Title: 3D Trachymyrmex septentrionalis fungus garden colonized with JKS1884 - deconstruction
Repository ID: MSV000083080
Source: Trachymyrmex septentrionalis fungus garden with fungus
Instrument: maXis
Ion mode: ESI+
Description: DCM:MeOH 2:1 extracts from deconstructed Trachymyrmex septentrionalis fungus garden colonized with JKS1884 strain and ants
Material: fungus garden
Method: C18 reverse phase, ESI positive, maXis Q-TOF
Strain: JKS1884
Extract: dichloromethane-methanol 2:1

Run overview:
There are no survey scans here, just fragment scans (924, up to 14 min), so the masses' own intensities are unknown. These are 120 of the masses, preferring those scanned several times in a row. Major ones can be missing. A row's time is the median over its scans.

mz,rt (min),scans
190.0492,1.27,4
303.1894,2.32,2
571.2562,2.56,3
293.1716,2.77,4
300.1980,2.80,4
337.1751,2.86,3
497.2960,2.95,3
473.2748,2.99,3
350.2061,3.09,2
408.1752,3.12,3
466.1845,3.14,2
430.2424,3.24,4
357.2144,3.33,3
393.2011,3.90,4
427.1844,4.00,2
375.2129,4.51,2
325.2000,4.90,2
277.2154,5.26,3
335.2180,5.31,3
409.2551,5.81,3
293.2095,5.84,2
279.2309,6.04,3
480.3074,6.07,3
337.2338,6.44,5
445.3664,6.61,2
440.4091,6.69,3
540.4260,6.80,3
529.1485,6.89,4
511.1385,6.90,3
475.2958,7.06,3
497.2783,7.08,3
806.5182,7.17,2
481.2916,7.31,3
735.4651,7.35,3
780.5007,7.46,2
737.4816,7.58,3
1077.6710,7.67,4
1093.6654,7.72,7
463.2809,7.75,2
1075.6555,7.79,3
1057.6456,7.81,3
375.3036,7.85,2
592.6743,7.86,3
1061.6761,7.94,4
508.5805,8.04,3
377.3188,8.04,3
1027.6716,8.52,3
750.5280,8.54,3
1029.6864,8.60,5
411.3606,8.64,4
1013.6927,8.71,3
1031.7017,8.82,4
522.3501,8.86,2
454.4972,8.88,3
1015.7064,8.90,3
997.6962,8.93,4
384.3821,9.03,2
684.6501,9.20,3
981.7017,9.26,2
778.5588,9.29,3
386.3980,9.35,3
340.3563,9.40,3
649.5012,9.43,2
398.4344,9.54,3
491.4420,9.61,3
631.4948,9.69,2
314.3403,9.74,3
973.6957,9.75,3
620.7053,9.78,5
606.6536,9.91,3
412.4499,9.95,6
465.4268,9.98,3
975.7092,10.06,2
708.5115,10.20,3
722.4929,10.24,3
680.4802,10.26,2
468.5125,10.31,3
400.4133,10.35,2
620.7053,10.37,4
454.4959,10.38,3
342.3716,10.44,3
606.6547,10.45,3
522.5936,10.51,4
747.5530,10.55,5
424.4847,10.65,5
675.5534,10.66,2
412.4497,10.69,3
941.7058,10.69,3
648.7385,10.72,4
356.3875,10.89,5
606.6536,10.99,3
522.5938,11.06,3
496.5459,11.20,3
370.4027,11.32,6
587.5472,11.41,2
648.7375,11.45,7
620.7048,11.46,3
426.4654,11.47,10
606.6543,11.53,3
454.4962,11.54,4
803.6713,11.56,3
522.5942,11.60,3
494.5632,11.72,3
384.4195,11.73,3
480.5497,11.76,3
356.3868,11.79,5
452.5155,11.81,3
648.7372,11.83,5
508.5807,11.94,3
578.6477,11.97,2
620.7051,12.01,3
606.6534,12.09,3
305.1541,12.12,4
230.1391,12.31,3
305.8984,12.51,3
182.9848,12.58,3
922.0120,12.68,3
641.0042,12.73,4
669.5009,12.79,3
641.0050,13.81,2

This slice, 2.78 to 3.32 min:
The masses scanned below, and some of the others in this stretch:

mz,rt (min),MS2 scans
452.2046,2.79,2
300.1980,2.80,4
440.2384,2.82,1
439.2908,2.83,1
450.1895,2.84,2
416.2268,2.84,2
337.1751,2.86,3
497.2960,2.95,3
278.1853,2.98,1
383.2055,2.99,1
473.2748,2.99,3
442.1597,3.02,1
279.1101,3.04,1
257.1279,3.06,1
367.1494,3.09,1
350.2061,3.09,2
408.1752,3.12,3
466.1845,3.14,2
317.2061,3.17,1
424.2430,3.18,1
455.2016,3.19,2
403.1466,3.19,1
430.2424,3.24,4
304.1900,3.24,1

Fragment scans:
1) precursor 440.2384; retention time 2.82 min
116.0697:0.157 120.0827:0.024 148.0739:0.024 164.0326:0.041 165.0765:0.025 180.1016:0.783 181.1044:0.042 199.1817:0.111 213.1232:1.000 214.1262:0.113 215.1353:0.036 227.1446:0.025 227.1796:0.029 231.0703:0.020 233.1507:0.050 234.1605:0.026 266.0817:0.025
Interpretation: Best ion formula, uncertain: C21H34N3O7+. Estimated probability 0.51.
Peak assignments: m/z 213.1232 C10H17N2O3+; m/z 180.1016 C10H14NO2+; m/z 116.0697 C5H10NO2+

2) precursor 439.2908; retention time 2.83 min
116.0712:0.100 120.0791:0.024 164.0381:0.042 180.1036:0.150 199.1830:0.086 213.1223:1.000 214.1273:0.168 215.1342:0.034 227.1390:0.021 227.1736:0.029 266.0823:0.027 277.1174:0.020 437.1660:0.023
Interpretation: Tentatively CCC(C)C(N)C(=O)NC(CC(C)C)C(=O)N1CCCC1C(=O)N1CCCC1C(=O)O or a related isomer (C22H38N4O5, [M+H]+). Estimated probability 0.50. Class: Polypeptides.
Peak assignments: m/z 213.1223 C10H17N2O3+
Candidates for C22H38N4O5 [M+H]+, with the chance of each: 0.15 CCC(C)C(N)C(=O)NC(CC(C)C)C(=O)N1CCCC1C(=O)N1CCCC1C(=O)O; 0.06 CCC(C)C(NC(=O)C(N)CC(C)C)C(=O)N1CCCC1C(=O)N1CCCC1C(=O)O (in silico); 0.05 CC(C)CC(N)C(=O)NC(CC(C)C)C(=O)N1CCCC1C(=O)N1CCCC1C(=O)O (in silico); 0.04 CCC(C)C(N)C(=O)NC(C(=O)N1CCCC1C(=O)N1CCCC1C(=O)O)C(C)CC (in silico); 0.70 none of these

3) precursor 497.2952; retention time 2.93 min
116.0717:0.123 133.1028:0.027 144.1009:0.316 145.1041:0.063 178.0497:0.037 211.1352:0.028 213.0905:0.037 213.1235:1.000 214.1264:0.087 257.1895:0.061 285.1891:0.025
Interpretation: Best ion formula, uncertain: C24H41N4O7+. Estimated probability 0.83. Class: Polypeptides.
Peak assignments: m/z 257.1895 C18H25O+; m/z 213.1235 C10H17N2O3+; m/z 144.1009 C7H14NO2+

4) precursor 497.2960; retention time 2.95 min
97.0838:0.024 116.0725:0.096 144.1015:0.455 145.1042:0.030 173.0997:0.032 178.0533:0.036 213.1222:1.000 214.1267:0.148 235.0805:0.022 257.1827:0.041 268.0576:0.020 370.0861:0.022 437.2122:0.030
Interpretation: Best ion formula, uncertain: C24H41N4O7+. Estimated probability 0.83. Class: Polypeptides.
Peak assignments: m/z 213.1222 C10H17N2O3+; m/z 144.1015 C7H14NO2+

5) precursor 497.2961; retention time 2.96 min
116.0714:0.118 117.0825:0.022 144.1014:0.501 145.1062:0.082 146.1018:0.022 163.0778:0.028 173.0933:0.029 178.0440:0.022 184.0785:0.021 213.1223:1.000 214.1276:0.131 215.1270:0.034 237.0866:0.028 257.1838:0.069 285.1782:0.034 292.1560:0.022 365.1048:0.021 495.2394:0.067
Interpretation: Ion C24H41N4O7+, likely [M+H]+ of C24H40N4O7; structure open. Estimated probability 0.80. Class: Polypeptides.
Peak assignments: m/z 257.1838 C13H25N2O3+; m/z 213.1223 C10H17N2O3+; m/z 144.1014 C7H14NO2+

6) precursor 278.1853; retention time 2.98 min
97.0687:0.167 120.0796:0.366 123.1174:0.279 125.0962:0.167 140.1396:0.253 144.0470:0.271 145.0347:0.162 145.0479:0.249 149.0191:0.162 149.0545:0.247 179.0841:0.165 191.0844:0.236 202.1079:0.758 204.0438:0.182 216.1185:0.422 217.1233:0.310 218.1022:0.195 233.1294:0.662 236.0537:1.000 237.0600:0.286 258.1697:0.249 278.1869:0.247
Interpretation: Fragments with one fitting formula: 125.0962 C8H13O+, 120.0796 C8H10N+.

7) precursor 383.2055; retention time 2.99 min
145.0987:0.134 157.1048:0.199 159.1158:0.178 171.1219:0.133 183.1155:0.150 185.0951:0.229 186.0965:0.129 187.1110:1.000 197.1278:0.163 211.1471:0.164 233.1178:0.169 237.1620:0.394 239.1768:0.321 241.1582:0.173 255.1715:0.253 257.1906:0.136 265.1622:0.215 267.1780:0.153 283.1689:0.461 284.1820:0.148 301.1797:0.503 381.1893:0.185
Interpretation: Ion C20H31O7+, likely [M+H]+ of C20H30O7; structure open. This scan alone may not settle the call. Estimated probability 0.77.
Peak assignments: m/z 301.1797 C19H25O3+; m/z 283.1689 C19H23O2+; m/z 267.1780 C12H27O6+; m/z 265.1622 C12H25O6+; m/z 241.1582 C17H21O+; m/z 237.1620 C18H21+; m/z 187.1110 C13H15O+; m/z 185.0951 C13H13O+; m/z 183.1155 C14H15+; m/z 159.1158 C12H15+
Candidates for C20H30O7 [M+H]+, with the chance of each: 0.22 T2 Triol, CC1=CC2OC3C(O)C(O)C(C)(C2(CO)CC1OC(=O)CC(C)C)C31CO1; 0.03 COC(=O)C(C)C1CC2C(C)C(=O)CC2C(C)(OC(C)=O)CC1OC(C)=O; 0.75 none of these

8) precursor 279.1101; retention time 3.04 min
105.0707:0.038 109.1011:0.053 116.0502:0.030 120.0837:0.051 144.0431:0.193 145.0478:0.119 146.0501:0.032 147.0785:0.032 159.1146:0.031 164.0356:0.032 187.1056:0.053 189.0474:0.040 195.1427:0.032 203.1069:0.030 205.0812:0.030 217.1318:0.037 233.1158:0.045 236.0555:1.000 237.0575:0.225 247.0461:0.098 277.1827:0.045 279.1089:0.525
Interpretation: Ion C15H16N2NaO2+, likely [M+Na]+ of C15H16N2O2; structure open. This scan alone may not settle the call. Estimated probability 0.78.
Peak assignments: m/z 279.1089 precursor; m/z 236.0555 C12H9N2NaO2+•; m/z 144.0431 C9H6NO+; m/z 109.1011 C8H13+
Candidates for C15H16N2O2 [M+Na]+, with the chance of each: 0.15 Quinolactacin B, CC(C)C1N=C(O)c2c1n(C)c1ccccc1c2=O; 0.85 none of these

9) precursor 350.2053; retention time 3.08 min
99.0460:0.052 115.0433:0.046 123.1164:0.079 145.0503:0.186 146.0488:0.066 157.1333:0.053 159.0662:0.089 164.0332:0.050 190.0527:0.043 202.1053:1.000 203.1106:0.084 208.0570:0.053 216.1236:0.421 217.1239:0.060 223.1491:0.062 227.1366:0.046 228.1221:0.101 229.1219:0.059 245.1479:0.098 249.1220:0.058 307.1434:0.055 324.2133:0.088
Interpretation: Best ion formula, uncertain: C18H28N3O4+. This scan alone may not settle the call. Some main peaks are unassigned, so the spectrum may be mixed.

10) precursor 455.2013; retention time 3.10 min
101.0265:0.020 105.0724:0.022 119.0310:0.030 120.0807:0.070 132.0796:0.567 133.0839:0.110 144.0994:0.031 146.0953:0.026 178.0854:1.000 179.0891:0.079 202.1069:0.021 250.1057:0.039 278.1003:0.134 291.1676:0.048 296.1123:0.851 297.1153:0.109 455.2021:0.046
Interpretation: Fragments with one fitting formula: 132.0796 C9H10N+, 120.0807 C8H10N+.

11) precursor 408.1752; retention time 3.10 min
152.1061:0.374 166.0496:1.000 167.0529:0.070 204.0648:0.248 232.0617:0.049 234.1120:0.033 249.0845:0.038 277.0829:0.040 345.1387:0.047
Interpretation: Best ion formula, uncertain: C19H26N3O7+. Estimated probability 0.60.
Peak assignments: m/z 204.0648 C11H10NO3+; m/z 166.0496 C8H8NO3+; m/z 152.1061 C9H14NO+

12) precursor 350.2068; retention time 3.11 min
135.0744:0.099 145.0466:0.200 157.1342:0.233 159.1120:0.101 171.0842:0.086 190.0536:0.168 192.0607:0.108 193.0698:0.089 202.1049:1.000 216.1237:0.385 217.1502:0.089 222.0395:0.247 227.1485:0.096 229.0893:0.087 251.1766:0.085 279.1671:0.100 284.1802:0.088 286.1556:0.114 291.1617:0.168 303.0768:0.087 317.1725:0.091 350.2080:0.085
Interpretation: Best ion formula, uncertain: C18H28N3O4+. This scan alone may not settle the call. Some main peaks are unassigned, so the spectrum may be mixed.

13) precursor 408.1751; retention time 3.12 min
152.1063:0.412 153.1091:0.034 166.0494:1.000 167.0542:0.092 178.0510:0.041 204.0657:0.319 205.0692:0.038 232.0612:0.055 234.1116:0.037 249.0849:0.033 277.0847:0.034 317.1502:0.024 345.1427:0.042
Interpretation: Best ion formula, uncertain: C19H26N3O7+. Estimated probability 0.60.
Peak assignments: m/z 345.1427 C18H21N2O5+ (loss of CH5NO2); m/z 204.0657 C11H10NO3+; m/z 166.0494 C8H8NO3+; m/z 152.1063 C9H14NO+

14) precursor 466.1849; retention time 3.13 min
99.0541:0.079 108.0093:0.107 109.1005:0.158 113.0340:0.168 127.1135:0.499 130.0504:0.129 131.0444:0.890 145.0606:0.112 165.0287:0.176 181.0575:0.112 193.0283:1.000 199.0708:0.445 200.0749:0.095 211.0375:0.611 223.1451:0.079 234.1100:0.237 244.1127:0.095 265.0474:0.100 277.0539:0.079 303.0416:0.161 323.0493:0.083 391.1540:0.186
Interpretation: Precursor loses C2H5NO2 to 391.1540. Fragments with one fitting formula: 113.0340 C4H5N2O2+, 109.1005 C8H13+, 99.0541 C4H7N2O+.

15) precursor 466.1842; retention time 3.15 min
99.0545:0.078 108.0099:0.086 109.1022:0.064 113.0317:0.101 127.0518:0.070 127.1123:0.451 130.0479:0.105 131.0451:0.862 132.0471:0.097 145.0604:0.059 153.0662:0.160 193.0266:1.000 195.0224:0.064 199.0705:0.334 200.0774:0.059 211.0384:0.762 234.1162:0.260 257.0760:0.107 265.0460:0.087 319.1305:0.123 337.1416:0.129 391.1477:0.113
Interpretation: Precursor loses C5H7NO3 to 337.1416. Fragments with one fitting formula: 145.0604 C5H9N2O3+, 99.0545 C4H7N2O+.

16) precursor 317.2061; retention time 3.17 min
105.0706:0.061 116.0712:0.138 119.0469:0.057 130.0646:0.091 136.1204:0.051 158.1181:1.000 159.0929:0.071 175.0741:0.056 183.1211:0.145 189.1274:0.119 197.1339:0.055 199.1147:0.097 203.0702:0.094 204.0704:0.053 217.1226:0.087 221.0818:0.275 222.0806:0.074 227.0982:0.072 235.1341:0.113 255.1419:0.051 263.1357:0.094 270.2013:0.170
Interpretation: Ion formula C15H29N2O5+; adduct and structure open. This scan alone may not settle the call.

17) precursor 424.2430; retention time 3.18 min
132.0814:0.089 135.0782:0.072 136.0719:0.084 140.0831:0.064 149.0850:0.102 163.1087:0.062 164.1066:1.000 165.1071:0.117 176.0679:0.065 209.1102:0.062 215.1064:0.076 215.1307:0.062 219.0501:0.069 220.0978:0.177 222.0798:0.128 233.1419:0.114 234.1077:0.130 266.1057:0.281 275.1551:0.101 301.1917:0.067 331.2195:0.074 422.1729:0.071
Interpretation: Ion C21H34N3O6+, likely [M+H]+ of C21H33N3O6; structure open. This scan alone may not settle the call. Estimated probability 0.75.
Peak assignments: m/z 234.1077 C8H16N3O5+; m/z 220.0978 C15H12N2+•; m/z 215.1064 C14H15O2+; m/z 164.1066 C10H14NO+; m/z 136.0719 C3H10N3O3+

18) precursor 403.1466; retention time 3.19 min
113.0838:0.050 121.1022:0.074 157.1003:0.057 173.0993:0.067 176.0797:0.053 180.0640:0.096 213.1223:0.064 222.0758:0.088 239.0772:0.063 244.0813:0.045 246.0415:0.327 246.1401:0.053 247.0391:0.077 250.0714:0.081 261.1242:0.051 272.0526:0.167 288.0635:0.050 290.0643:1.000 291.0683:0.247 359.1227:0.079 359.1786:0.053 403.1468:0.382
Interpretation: Best ion formula, uncertain: C21H24FN2O3S+. This scan alone may not settle the call. Estimated probability 0.72.
Peak assignments: m/z 403.1468 precursor; m/z 359.1227 C19H20FN2O2S+ (loss of C2H4O); m/z 290.0643 C15H13FNO2S+; m/z 246.0415 C12H7FN2O3+•; m/z 213.1223 C10H17N2O3+; m/z 180.0640 C9H10NO3+; m/z 173.0993 C9H17OS+; m/z 157.1003 C12H13+; m/z 121.1022 C6H14FO+
Candidates for C21H23FN2O3S [M+H]+, with the chance of each: 0.32 O=C(C1Cc2ccccc2CN1S(=O)(=O)c1ccc(F)cc1)N1CCCCC1; 0.68 none of these

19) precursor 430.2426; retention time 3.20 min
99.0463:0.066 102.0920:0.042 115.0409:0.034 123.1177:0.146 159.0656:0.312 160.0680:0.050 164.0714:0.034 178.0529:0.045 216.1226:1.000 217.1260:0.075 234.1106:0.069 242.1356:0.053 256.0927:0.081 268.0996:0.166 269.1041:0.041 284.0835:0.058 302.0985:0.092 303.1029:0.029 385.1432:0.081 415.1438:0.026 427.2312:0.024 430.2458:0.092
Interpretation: Tentatively COC(=O)CCC(=O)OCCN1C(C)(C)CC(OC(=O)CCC(=O)OC)CC1(C)C (C21H35NO8, [M+H]+). Estimated probability 0.64.
Peak assignments: m/z 430.2458 precursor; m/z 234.1106 C13H16NO3+; m/z 216.1226 C10H18NO4+; m/z 159.0656 C7H11O4+
Candidates for C21H35NO8 [M+H]+, with the chance of each: 0.64 COC(=O)CCC(=O)OCCN1C(C)(C)CC(OC(=O)CCC(=O)OC)CC1(C)C; 0.36 none of these

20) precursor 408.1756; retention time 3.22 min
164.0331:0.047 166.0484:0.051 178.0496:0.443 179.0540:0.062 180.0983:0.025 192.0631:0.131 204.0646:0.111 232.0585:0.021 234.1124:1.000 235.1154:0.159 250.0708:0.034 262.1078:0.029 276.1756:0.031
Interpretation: Ion C19H26N3O7+, likely [M+H]+ of C19H25N3O7; structure open. Estimated probability 0.82. Class: Carboxylic acids and derivatives.
Peak assignments: m/z 234.1124 C13H16NO3+; m/z 204.0646 C11H10NO3+; m/z 178.0496 C9H8NO3+; m/z 166.0484 C8H8NO3+; m/z 164.0331 C8H6NO3+
Candidates for C19H25N3O7 [M+H]+, with the chance of each: 0.12 CC(C)CC(C(=O)NC(CCC(N)=O)C(=O)O)N1Cc2c(O)cc(O)cc2C1=O (in silico); 0.03 CCC(C)C(C(=O)NC(CCC(N)=O)C(=O)O)N1Cc2c(O)cc(O)cc2C1=O (in silico); 0.85 none of these

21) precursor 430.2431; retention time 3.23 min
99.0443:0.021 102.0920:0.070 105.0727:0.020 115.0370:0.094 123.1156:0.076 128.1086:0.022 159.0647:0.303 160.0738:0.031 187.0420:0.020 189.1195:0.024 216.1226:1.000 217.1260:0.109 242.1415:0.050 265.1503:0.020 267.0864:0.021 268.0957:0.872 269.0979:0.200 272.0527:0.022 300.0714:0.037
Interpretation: Tentatively COC(=O)CCC(=O)OCCN1C(C)(C)CC(OC(=O)CCC(=O)OC)CC1(C)C (C21H35NO8, [M+H]+). Estimated probability 0.66.
Peak assignments: m/z 216.1226 C10H18NO4+; m/z 159.0647 C7H11O4+; m/z 123.1156 C9H15+
Candidates for C21H35NO8 [M+H]+, with the chance of each: 0.66 COC(=O)CCC(=O)OCCN1C(C)(C)CC(OC(=O)CCC(=O)OC)CC1(C)C; 0.34 none of these

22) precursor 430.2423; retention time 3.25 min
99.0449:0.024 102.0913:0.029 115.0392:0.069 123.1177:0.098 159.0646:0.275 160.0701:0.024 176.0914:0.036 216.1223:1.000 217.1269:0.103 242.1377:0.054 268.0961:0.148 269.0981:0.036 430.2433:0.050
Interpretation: Likely COC(=O)CCC(=O)OCCN1C(C)(C)CC(OC(=O)CCC(=O)OC)CC1(C)C (C21H35NO8, [M+H]+). Estimated probability 0.78. Class: Carboxylic acids and derivatives.
Peak assignments: m/z 430.2433 precursor; m/z 242.1377 C12H20NO4+; m/z 216.1223 C10H18NO4+; m/z 159.0646 C7H11O4+ from *CCOC(=O)CCC(=O)OC; m/z 115.0392 C5H7O3+ from *C(=O)CCC(=O)OC
Candidates for C21H35NO8 [M+H]+, with the chance of each: 0.78 COC(=O)CCC(=O)OCCN1C(C)(C)CC(OC(=O)CCC(=O)OC)CC1(C)C; 0.22 none of these

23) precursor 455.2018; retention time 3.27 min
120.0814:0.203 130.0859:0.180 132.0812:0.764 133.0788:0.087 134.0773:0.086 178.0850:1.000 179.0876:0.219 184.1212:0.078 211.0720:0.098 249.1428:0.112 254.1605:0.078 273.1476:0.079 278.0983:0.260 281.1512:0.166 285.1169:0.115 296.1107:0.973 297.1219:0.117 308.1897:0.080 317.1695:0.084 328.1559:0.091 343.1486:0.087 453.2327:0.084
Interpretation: Fragments with one fitting formula: 132.0812 C9H10N+, 130.0859 C6H12NO2+.

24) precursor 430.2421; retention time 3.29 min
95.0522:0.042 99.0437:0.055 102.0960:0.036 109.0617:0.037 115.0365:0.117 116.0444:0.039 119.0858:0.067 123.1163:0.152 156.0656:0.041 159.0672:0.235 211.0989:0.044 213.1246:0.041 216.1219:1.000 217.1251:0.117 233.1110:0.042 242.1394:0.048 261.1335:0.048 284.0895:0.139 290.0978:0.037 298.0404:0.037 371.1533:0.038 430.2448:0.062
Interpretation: Best ion formula, uncertain: C21H36NO8+. This scan alone may not settle the call. Estimated probability 0.81.
Peak assignments: m/z 430.2448 precursor; m/z 284.0895 C13H16O7+•; m/z 261.1335 C12H21O6+; m/z 216.1219 C10H18NO4+; m/z 159.0672 C10H9NO+•; m/z 156.0656 C7H10NO3+; m/z 123.1163 C9H15+; m/z 119.0858 C9H11+; m/z 99.0437 C5H7O2+

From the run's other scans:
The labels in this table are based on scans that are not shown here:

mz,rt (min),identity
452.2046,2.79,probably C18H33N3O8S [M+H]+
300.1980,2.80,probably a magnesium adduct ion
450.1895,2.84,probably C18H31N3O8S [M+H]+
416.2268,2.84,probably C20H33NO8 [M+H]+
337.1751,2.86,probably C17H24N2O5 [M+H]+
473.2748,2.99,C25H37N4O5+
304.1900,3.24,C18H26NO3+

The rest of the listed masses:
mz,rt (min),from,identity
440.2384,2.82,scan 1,tentatively C21H34N3O7+
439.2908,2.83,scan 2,"tentatively CCC(C)C(N)C(=O)NC(CC(C)C)C(=O)N1CCCC1C(=O)N1CCCC1C(=O)O or an isomer, C22H38N4O5 [M+H]+"
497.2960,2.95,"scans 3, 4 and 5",probably C24H40N4O7 [M+H]+
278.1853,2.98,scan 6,unlabelled
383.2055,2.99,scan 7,probably C20H30O7 [M+H]+
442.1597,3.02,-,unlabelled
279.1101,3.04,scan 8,probably C15H16N2O2 [M+Na]+
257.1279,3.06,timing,probably [M+H]+ of the molecule that gives 279.1101 (C15H16N2O2)
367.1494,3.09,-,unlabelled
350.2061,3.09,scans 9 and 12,tentatively C18H28N3O4+ (the spectrum may be mixed)
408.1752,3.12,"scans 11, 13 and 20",probably C19H25N3O7 [M+H]+
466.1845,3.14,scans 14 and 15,unlabelled
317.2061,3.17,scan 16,probably C15H29N2O5+
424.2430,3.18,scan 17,probably C21H33N3O6 [M+H]+
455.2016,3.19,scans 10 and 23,unlabelled
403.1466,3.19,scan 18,tentatively C21H24FN2O3S+
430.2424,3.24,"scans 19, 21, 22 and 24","likely COC(=O)CCC(=O)OCCN1C(C)(C)CC(OC(=O)CCC(=O)OC)CC1(C)C, C21H35NO8 [M+H]+, usually a lab contaminant"

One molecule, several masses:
- At 3.04 min, 2 masses probably come from one molecule, C15H16N2O2: 279.1101 [M+Na]+ and 257.1279 [M+H]+.